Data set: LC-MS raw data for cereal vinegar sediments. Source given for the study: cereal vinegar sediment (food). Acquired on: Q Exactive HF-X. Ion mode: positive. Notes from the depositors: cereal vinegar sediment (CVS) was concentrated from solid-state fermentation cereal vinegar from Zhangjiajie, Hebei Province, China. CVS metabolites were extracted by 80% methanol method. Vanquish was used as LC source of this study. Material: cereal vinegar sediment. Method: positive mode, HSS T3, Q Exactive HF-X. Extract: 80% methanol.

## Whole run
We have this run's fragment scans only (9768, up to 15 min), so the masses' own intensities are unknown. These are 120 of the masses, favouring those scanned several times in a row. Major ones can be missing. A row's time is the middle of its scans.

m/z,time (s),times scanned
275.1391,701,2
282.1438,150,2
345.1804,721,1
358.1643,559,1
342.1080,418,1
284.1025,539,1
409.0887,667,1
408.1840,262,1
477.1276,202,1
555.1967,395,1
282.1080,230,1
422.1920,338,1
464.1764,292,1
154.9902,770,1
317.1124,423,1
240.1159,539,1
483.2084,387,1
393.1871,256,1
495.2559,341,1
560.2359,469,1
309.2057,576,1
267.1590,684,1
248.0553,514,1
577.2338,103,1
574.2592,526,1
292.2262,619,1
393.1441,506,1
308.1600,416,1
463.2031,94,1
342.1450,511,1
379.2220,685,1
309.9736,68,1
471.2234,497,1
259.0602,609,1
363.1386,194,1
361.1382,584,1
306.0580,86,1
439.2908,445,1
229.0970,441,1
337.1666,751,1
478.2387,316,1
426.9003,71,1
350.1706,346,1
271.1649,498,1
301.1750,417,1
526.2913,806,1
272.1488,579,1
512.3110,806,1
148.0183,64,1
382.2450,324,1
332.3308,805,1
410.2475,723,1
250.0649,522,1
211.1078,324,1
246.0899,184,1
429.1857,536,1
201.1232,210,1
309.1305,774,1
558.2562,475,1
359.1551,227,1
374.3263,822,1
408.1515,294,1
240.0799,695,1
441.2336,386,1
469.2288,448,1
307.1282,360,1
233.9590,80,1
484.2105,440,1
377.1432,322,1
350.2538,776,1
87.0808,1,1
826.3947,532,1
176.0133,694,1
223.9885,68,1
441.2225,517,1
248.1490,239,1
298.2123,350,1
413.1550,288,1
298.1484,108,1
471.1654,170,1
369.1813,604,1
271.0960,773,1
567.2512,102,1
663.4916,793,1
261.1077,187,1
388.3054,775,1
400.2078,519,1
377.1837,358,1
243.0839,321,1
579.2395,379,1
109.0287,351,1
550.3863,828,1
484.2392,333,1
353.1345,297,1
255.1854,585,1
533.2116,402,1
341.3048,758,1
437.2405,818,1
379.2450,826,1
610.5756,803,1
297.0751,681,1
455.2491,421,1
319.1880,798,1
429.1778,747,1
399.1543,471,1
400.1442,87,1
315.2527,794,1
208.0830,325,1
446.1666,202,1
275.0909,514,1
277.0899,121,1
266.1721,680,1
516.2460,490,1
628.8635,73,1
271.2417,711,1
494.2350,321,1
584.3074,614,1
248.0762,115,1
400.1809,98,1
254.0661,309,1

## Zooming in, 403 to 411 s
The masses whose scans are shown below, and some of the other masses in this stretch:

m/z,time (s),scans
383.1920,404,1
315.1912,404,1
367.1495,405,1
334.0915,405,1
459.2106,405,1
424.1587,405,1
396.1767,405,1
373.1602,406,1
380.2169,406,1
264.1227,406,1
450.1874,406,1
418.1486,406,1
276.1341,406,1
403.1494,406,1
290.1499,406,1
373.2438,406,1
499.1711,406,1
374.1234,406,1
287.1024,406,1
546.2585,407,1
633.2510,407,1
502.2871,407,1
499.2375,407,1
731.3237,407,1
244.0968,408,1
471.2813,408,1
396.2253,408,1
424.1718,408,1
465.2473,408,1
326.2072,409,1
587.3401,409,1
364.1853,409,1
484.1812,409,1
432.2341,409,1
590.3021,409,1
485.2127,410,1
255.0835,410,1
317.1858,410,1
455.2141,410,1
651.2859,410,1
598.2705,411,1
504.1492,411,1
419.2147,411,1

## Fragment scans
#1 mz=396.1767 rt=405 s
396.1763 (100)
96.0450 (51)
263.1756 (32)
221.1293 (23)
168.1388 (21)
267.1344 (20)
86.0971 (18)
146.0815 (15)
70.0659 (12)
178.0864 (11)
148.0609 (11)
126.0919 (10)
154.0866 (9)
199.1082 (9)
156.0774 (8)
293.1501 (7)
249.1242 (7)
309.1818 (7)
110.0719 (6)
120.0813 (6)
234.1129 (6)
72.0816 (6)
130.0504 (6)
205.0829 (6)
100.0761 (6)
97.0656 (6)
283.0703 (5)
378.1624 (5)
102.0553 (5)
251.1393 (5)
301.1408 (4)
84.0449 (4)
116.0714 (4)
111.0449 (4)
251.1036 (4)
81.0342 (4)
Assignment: Best ion formula, uncertain: C18H26N3O7+.
Peak assignments: 396.1763 precursor; 309.1818 C16H25N2O4+ loss of C2HNO3; 301.1408 C13H21N2O6+ loss of C5H5NO; 293.1501 C15H21N2O4+ loss of C3H5NO3; 283.0703 C12H13NO7+•; 267.1344 C13H19N2O4+ loss of C5H7NO3; 263.1756 C15H23N2O2+ loss of C3H3NO5; 251.1393 C13H19N2O3+ loss of C5H7NO4; 251.1036 C12H15N2O4+ loss of C6H11NO3; 249.1242 C13H17N2O3+ loss of C5H9NO4; 234.1129 C13H16NO3+ loss of C5H10N2O4; 221.1293 C12H17N2O2+ loss of C6H9NO5; 205.0829 C7H13N2O5+ loss of C11H13NO2; 199.1082 C9H15N2O3+ loss of C9H11NO4; 178.0864 C10H12NO2+; 168.1388 C10H18NO+; 156.0774 C6H10N3O2+; 154.0866 C8H12NO2+; 148.0609 C5H10NO4+; 146.0815 C6H12NO3+; 130.0504 C5H8NO3+; 126.0919 C7H12NO+; 120.0813 C8H10N+; 116.0714 C5H10NO2+; 111.0449 C6H7O2+; 110.0719 C5H8N3+; 102.0553 C4H8NO2+; 100.0761 C5H10NO+; 97.0656 C6H9O+; 96.0450 C5H6NO+; 86.0971 C5H12N+; 84.0449 C4H6NO+; 81.0342 C5H5O+; 72.0816 C4H10N+; 70.0659 C4H8N+

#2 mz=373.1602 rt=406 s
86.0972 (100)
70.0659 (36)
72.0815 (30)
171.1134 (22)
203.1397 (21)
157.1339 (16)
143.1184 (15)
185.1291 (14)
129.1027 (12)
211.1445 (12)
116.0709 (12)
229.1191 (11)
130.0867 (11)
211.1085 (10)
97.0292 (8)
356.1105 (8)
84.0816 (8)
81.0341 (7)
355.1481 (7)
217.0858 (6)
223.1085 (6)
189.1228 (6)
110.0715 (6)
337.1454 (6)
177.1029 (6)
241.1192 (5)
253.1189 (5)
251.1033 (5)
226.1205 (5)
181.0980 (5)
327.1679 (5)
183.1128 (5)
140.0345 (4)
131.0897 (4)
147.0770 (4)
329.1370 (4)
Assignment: Best ion formula, uncertain: C16H25N2O8+. This ion alone may not settle the call.
Peak assignments: 253.1189 C12H17N2O4+ loss of C4H8O4; 251.1033 C12H15N2O4+ loss of C4H10O4; 241.1192 C11H17N2O4+ loss of C5H8O4; 229.1191 C10H17N2O4+ loss of C6H8O4; 223.1085 C11H15N2O3+ loss of C5H10O5; 211.1445 C11H19N2O2+ loss of C5H6O6; 211.1085 C10H15N2O3+ loss of C6H10O5; 203.1397 C9H19N2O3+ loss of C7H6O5; 185.1291 C9H17N2O2+ loss of C7H8O6; 183.1128 C9H15N2O2+ loss of C7H10O6; 181.0980 C9H13N2O2+ loss of C7H12O6; 177.1029 C10H13N2O+ loss of C6H12O7; 171.1134 C8H15N2O2+; 157.1339 C8H17N2O+; 147.0770 C5H11N2O3+; 143.1184 C7H15N2O+; 140.0345 C6H6NO3+; 130.0867 C6H12NO2+; 129.1027 C6H13N2O+; 116.0709 C5H10NO2+; 97.0292 C5H5O2+; 86.0972 C5H12N+; 84.0816 C5H10N+; 81.0341 C5H5O+; 72.0815 C4H10N+; 70.0659 C4H8N+

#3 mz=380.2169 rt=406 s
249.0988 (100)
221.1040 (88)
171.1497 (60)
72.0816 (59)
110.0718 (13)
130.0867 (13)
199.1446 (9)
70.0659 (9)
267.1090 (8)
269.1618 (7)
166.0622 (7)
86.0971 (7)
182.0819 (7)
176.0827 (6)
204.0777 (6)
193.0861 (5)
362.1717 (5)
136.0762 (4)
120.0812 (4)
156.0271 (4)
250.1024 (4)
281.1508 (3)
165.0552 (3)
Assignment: By mass alone: 171.1497 C9H19N2O+, 130.0867 C6H12NO2+, 110.0718 C5H8N3+, 86.0971 C5H12N+, 72.0816 C4H10N+, 70.0659 C4H8N+. No formula scored well. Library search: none.

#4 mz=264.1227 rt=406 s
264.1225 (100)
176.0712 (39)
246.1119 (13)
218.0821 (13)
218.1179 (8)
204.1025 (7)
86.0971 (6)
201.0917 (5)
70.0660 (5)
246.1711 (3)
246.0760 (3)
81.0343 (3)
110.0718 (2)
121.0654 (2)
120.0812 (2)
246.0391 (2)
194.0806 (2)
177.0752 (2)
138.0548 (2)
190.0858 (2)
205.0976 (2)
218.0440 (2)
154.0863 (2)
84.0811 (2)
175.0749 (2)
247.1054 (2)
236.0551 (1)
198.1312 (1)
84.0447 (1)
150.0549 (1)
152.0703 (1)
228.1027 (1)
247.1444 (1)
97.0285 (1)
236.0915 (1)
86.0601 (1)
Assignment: Mass differences fit CH2O2 to 218.1179, C2H6O to 218.0821, C2H4O2 to 204.1025. By mass alone: 121.0654 C8H9O+, 120.0812 C8H10N+, 110.0718 C5H8N3+, 86.0971 C5H12N+, 81.0343 C5H5O+. No formula scored well. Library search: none.

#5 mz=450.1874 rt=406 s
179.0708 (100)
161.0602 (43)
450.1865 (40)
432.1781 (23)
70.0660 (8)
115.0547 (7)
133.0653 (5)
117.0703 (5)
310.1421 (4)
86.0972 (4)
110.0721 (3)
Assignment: Likely formula C21H27N3O8 ([M+H]+, ion C21H28N3O8+). This scan alone may not settle the call.
Peak assignments: 450.1865 precursor; 432.1781 C21H26N3O7+ loss of H2O; 179.0708 C10H11O3+; 161.0602 C10H9O2+; 133.0653 C9H9O+; 117.0703 C9H9+; 115.0547 C9H7+; 70.0660 C4H8N+

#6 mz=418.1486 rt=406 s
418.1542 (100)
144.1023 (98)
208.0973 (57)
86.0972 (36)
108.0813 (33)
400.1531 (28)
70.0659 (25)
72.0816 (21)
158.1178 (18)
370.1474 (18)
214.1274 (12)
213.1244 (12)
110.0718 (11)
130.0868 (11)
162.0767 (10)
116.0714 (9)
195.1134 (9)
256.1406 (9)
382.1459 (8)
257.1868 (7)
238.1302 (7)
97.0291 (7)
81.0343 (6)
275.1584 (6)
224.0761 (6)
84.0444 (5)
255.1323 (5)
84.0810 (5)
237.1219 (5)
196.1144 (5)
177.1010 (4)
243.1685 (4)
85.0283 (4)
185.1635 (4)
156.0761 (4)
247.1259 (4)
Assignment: Mass differences fit CH4S to 370.1474. By mass alone: 162.0767 C6H12NO4+, 158.1178 C8H16NO2+, 144.1023 C7H14NO2+, 130.0868 C6H12NO2+, 116.0714 C5H10NO2+, 110.0718 C5H8N3+, 108.0813 C7H10N+, 97.0291 C5H5O2+, 86.0972 C5H12N+, 84.0810 C5H10N+, 84.0444 C4H6NO+, 81.0343 C5H5O+, 70.0659 C4H8N+. No formula scored well. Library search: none.

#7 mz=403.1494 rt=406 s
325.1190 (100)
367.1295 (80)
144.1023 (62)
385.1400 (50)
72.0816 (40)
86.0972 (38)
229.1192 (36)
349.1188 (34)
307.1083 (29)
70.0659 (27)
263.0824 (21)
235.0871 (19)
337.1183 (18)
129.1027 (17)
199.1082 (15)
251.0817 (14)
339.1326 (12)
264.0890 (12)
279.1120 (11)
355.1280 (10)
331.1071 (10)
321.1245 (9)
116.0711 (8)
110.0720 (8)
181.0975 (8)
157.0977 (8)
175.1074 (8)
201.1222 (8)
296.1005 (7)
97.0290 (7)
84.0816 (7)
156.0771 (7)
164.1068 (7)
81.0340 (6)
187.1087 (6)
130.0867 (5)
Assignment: Likely formula C20H22N2O7 ([M+H]+, ion C20H23N2O7+).
Peak assignments: 385.1400 C20H21N2O6+ loss of H2O; 367.1295 C20H19N2O5+ loss of 2 H2O; 349.1188 C20H17N2O4+ loss of 3 H2O; 339.1326 C16H21NO7+•; 331.1071 C17H17NO6+•; 325.1190 C18H17N2O4+ loss of C2H6O3; 321.1245 C19H17N2O3+; 307.1083 C18H15N2O3+; 279.1120 C14H17NO5+•; 251.0817 C15H11N2O2+ loss of C5H12O5; 235.0871 C15H11N2O+ loss of C5H12O6; 229.1192 C10H17N2O4+ loss of C10H6O3; 199.1082 C9H15N2O3+; 187.1087 C8H15N2O3+; 181.0975 C9H13N2O2+; 164.1068 C10H14NO+; 157.0977 C7H13N2O2+; 144.1023 C7H14NO2+; 130.0867 C6H12NO2+; 129.1027 C6H13N2O+; 116.0711 C5H10NO2+; 97.0290 C5H5O2+; 86.0972 C5H12N+; 84.0816 C5H10N+; 81.0340 C5H5O+; 72.0816 C4H10N+; 70.0659 C4H8N+

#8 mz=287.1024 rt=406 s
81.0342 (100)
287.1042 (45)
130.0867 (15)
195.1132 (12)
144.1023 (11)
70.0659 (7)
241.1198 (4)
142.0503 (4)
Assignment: Best ion formula, uncertain: C15H15N2O4+.
Peak assignments: 287.1042 precursor; 81.0342 C5H5O+; 70.0659 C4H8N+

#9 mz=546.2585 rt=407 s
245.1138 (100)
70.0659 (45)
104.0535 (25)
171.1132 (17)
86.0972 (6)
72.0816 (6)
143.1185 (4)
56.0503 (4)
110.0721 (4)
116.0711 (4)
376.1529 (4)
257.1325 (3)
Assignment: Likely formula C23H39N5O8S ([M+H]+, ion C23H40N5O8S+).
Peak assignments: 245.1138 C10H17N2O5+; 171.1132 C8H15N2O2+; 143.1185 C7H15N2O+; 116.0711 C5H10NO2+; 110.0721 C5H8N3+; 104.0535 C4H10NS+; 86.0972 C5H12N+; 72.0816 C4H10N+; 70.0659 C4H8N+; 56.0503 C3H6N+

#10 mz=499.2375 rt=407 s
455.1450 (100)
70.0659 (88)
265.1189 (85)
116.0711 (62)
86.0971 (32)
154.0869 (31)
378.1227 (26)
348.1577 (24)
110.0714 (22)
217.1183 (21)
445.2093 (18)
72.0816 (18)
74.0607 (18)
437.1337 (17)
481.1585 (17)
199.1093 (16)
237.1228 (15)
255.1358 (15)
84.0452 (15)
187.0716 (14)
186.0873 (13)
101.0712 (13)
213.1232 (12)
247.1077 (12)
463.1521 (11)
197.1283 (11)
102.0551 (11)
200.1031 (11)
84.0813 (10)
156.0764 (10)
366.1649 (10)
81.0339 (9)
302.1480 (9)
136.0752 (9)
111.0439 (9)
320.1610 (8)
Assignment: By mass alone: 154.0869 C8H12NO2+, 116.0711 C5H10NO2+, 110.0714 C5H8N3+, 102.0551 C4H8NO2+, 101.0712 C4H9N2O+, 86.0971 C5H12N+, 84.0813 C5H10N+, 84.0452 C4H6NO+, 81.0339 C5H5O+, 74.0607 C3H8NO+, 70.0659 C4H8N+. No formula scored well. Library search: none.

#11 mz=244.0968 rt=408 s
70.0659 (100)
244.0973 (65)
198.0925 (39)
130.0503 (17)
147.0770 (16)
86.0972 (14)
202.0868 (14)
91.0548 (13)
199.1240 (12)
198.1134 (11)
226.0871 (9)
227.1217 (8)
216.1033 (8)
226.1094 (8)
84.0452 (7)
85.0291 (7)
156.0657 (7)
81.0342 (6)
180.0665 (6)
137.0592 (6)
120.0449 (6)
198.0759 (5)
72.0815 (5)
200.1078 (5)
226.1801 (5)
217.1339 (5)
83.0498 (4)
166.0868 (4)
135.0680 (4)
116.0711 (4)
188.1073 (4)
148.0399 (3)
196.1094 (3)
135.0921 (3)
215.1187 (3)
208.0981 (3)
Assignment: Composition C14H14NO3+; not identified further.
Peak assignments: 244.0973 precursor; 226.0871 C14H12NO2+ loss of H2O; 216.1033 C13H14NO2+ loss of CO; 202.0868 C12H12NO2+ loss of C2H2O; 200.1078 C13H14NO+ loss of CO2; 198.0925 C13H12NO+ loss of CH2O2; 180.0665 C9H10NO3+ loss of C5H4; 156.0657 C7H10NO3+ loss of C7H4; 130.0503 C5H8NO3+ loss of C9H6; 120.0449 C7H6NO+ loss of C7H8O2; 91.0548 C7H7+ loss of C7H7NO3; 85.0291 C4H5O2+ loss of C10H9NO; 84.0452 C4H6NO+ loss of C10H8O2; 83.0498 C5H7O+ loss of C9H7NO2; 81.0342 C5H5O+ loss of C9H9NO2; 70.0659 C4H8N+ loss of C10H6O3

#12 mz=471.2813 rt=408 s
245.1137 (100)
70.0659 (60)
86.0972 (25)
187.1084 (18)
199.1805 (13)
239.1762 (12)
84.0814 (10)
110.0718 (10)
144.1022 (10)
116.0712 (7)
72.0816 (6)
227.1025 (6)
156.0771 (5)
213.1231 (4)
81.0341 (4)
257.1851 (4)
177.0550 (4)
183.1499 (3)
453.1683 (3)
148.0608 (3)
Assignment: Likely formula C22H38N4O7 ([M+H]+, ion C22H39N4O7+). Likely class: Polypeptides.
Peak assignments: 245.1137 C10H17N2O5+; 239.1762 C13H23N2O2+; 199.1805 C11H23N2O+; 187.1084 C8H15N2O3+; 156.0771 C6H10N3O2+; 144.1022 C7H14NO2+; 116.0712 C5H10NO2+; 110.0718 C5H8N3+; 86.0972 C5H12N+; 84.0814 C5H10N+; 81.0341 C5H5O+; 72.0816 C4H10N+; 70.0659 C4H8N+

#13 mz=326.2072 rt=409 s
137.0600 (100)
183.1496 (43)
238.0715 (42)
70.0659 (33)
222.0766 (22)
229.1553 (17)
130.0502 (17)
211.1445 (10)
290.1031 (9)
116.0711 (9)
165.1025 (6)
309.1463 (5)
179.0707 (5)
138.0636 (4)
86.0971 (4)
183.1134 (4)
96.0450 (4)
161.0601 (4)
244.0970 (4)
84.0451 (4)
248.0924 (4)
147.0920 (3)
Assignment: Likely formula C16H27N3O4 ([M+H]+, ion C16H28N3O4+).
Peak assignments: 229.1553 C11H21N2O3+ loss of C5H7NO; 211.1445 C11H19N2O2+ loss of C5H9NO2; 183.1496 C10H19N2O+ loss of C6H9NO3; 183.1134 C9H15N2O2+ loss of C7H13NO2; 179.0707 C10H11O3+ loss of C6H17N3O; 165.1025 C9H13N2O+ loss of C7H15NO3; 161.0601 C10H9O2+; 137.0600 C8H9O2+ loss of C8H19N3O2; 130.0502 C5H8NO3+ loss of C11H20N2O; 116.0711 C5H10NO2+; 96.0450 C5H6NO+; 86.0971 C5H12N+; 70.0659 C4H8N+

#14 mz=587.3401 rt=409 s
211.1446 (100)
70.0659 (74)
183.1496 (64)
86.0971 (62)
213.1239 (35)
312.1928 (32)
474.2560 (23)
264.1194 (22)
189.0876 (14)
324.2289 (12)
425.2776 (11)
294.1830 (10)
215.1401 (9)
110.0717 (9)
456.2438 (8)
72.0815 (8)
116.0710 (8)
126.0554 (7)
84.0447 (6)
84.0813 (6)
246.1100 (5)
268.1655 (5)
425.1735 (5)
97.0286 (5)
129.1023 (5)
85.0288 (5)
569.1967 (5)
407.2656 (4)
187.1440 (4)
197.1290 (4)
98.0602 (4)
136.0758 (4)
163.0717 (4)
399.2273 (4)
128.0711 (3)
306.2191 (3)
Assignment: Best ion formula, uncertain: C26H47N6O9+. This spectrum alone may not be enough to confirm it.
Peak assignments: 407.2656 C20H39O8+ loss of C6H8N6O; 324.2289 C17H30N3O3+; 312.1928 C15H26N3O4+; 294.1830 C15H24N3O3+; 264.1194 C9H18N3O6+; 246.1100 C9H16N3O5+; 215.1401 C10H19N2O3+; 213.1239 C10H17N2O3+; 211.1446 C11H19N2O2+; 197.1290 C10H17N2O2+; 189.0876 C7H13N2O4+; 183.1496 C10H19N2O+; 129.1023 C6H13N2O+; 126.0554 C6H8NO2+; 116.0710 C5H10NO2+; 110.0717 C5H8N3+; 97.0286 C5H5O2+; 86.0971 C5H12N+; 85.0288 C4H5O2+; 84.0813 C5H10N+; 84.0447 C4H6NO+; 72.0815 C4H10N+; 70.0659 C4H8N+

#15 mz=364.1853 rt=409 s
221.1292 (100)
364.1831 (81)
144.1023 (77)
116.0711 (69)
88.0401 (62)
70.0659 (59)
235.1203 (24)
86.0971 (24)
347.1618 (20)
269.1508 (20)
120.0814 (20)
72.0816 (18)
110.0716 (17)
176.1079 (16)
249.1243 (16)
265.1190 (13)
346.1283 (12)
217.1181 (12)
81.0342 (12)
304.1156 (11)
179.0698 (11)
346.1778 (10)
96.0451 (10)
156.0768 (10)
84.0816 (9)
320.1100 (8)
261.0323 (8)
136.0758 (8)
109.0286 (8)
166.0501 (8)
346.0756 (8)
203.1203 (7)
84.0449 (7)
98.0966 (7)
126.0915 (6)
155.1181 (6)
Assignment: Tentative formulas, best first: C18H26N3O5+ 0.74. If right, neutral C18H25N3O5, [M+H]+. If C18H26N3O5+: fragment formulas: 347.1618 C18H23N2O5+, 346.1778 C18H24N3O4+, 269.1508 C13H21N2O4+, 265.1190 C13H17N2O4+, 249.1243 C13H17N2O3+, 221.1292 C12H17N2O2+, 176.1079 C11H14NO+, 166.0501 C8H8NO3+, 156.0768 C6H10N3O2+, 155.1181 C8H15N2O+, 144.1023 C7H14NO2+, 136.0758 C8H10NO+, 126.0915 C7H12NO+, 120.0814 C8H10N+, 116.0711 C5H10NO2+, 110.0716 C5H8N3+, 109.0286 C6H5O2+, 98.0966 C6H12N+, 96.0451 C5H6NO+, 88.0401 C3H6NO2+, 86.0971 C5H12N+, 84.0816 C5H10N+, 84.0449 C4H6NO+, 81.0342 C5H5O+, 72.0816 C4H10N+, 70.0659 C4H8N+. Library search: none.

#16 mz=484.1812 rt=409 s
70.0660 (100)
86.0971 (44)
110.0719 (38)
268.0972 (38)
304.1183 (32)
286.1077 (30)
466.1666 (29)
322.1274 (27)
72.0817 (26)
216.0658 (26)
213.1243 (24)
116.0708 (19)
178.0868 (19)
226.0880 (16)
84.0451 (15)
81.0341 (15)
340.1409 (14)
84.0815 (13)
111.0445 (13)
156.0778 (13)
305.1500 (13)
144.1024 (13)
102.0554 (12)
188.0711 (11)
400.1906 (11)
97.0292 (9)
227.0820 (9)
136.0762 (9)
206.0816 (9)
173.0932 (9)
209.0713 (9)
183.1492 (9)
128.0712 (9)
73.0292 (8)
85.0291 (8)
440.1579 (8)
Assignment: Mass differences fit C6H12O6 to 304.1183. By mass alone: 173.0932 C7H13N2O3+, 156.0778 C6H10N3O2+, 144.1024 C7H14NO2+, 136.0762 C8H10NO+, 128.0712 C6H10NO2+, 116.0708 C5H10NO2+, 111.0445 C6H7O2+, 110.0719 C5H8N3+, 102.0554 C4H8NO2+, 97.0292 C5H5O2+, 86.0971 C5H12N+, 85.0291 C4H5O2+, 84.0815 C5H10N+, 84.0451 C4H6NO+, 81.0341 C5H5O+, 73.0292 C3H5O2+, 70.0660 C4H8N+. No formula scored well. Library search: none.

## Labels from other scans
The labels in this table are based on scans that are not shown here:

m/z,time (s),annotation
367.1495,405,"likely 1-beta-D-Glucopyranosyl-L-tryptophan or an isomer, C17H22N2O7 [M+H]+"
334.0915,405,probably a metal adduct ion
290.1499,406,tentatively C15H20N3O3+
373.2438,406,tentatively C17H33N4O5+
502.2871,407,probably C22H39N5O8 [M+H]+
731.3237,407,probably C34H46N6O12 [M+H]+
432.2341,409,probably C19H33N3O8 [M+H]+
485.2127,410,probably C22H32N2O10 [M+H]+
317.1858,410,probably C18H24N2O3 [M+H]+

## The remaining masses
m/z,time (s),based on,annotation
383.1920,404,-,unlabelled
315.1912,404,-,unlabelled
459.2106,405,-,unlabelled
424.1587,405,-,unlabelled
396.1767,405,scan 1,tentatively C18H26N3O7+
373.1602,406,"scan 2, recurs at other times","tentatively C16H25N2O8+ (perhaps background, or a peak's tail)"
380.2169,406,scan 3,unlabelled
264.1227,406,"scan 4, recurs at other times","unlabelled (perhaps background, or a peak's tail)"
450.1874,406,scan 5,probably C21H27N3O8 [M+H]+
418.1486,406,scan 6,unlabelled
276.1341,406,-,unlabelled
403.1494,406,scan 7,probably C20H22N2O7 [M+H]+
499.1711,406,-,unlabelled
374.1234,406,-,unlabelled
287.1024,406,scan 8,tentatively C15H15N2O4+
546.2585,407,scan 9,probably C23H39N5O8S [M+H]+
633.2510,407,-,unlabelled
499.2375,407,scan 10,unlabelled
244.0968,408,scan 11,C14H14NO3+
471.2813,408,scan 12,probably C22H38N4O7 [M+H]+
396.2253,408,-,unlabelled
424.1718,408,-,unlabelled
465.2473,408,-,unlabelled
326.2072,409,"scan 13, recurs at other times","probably C16H27N3O4 [M+H]+ (perhaps background, or a peak's tail)"
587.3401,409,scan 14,tentatively C26H47N6O9+
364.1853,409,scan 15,unlabelled
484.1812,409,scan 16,unlabelled
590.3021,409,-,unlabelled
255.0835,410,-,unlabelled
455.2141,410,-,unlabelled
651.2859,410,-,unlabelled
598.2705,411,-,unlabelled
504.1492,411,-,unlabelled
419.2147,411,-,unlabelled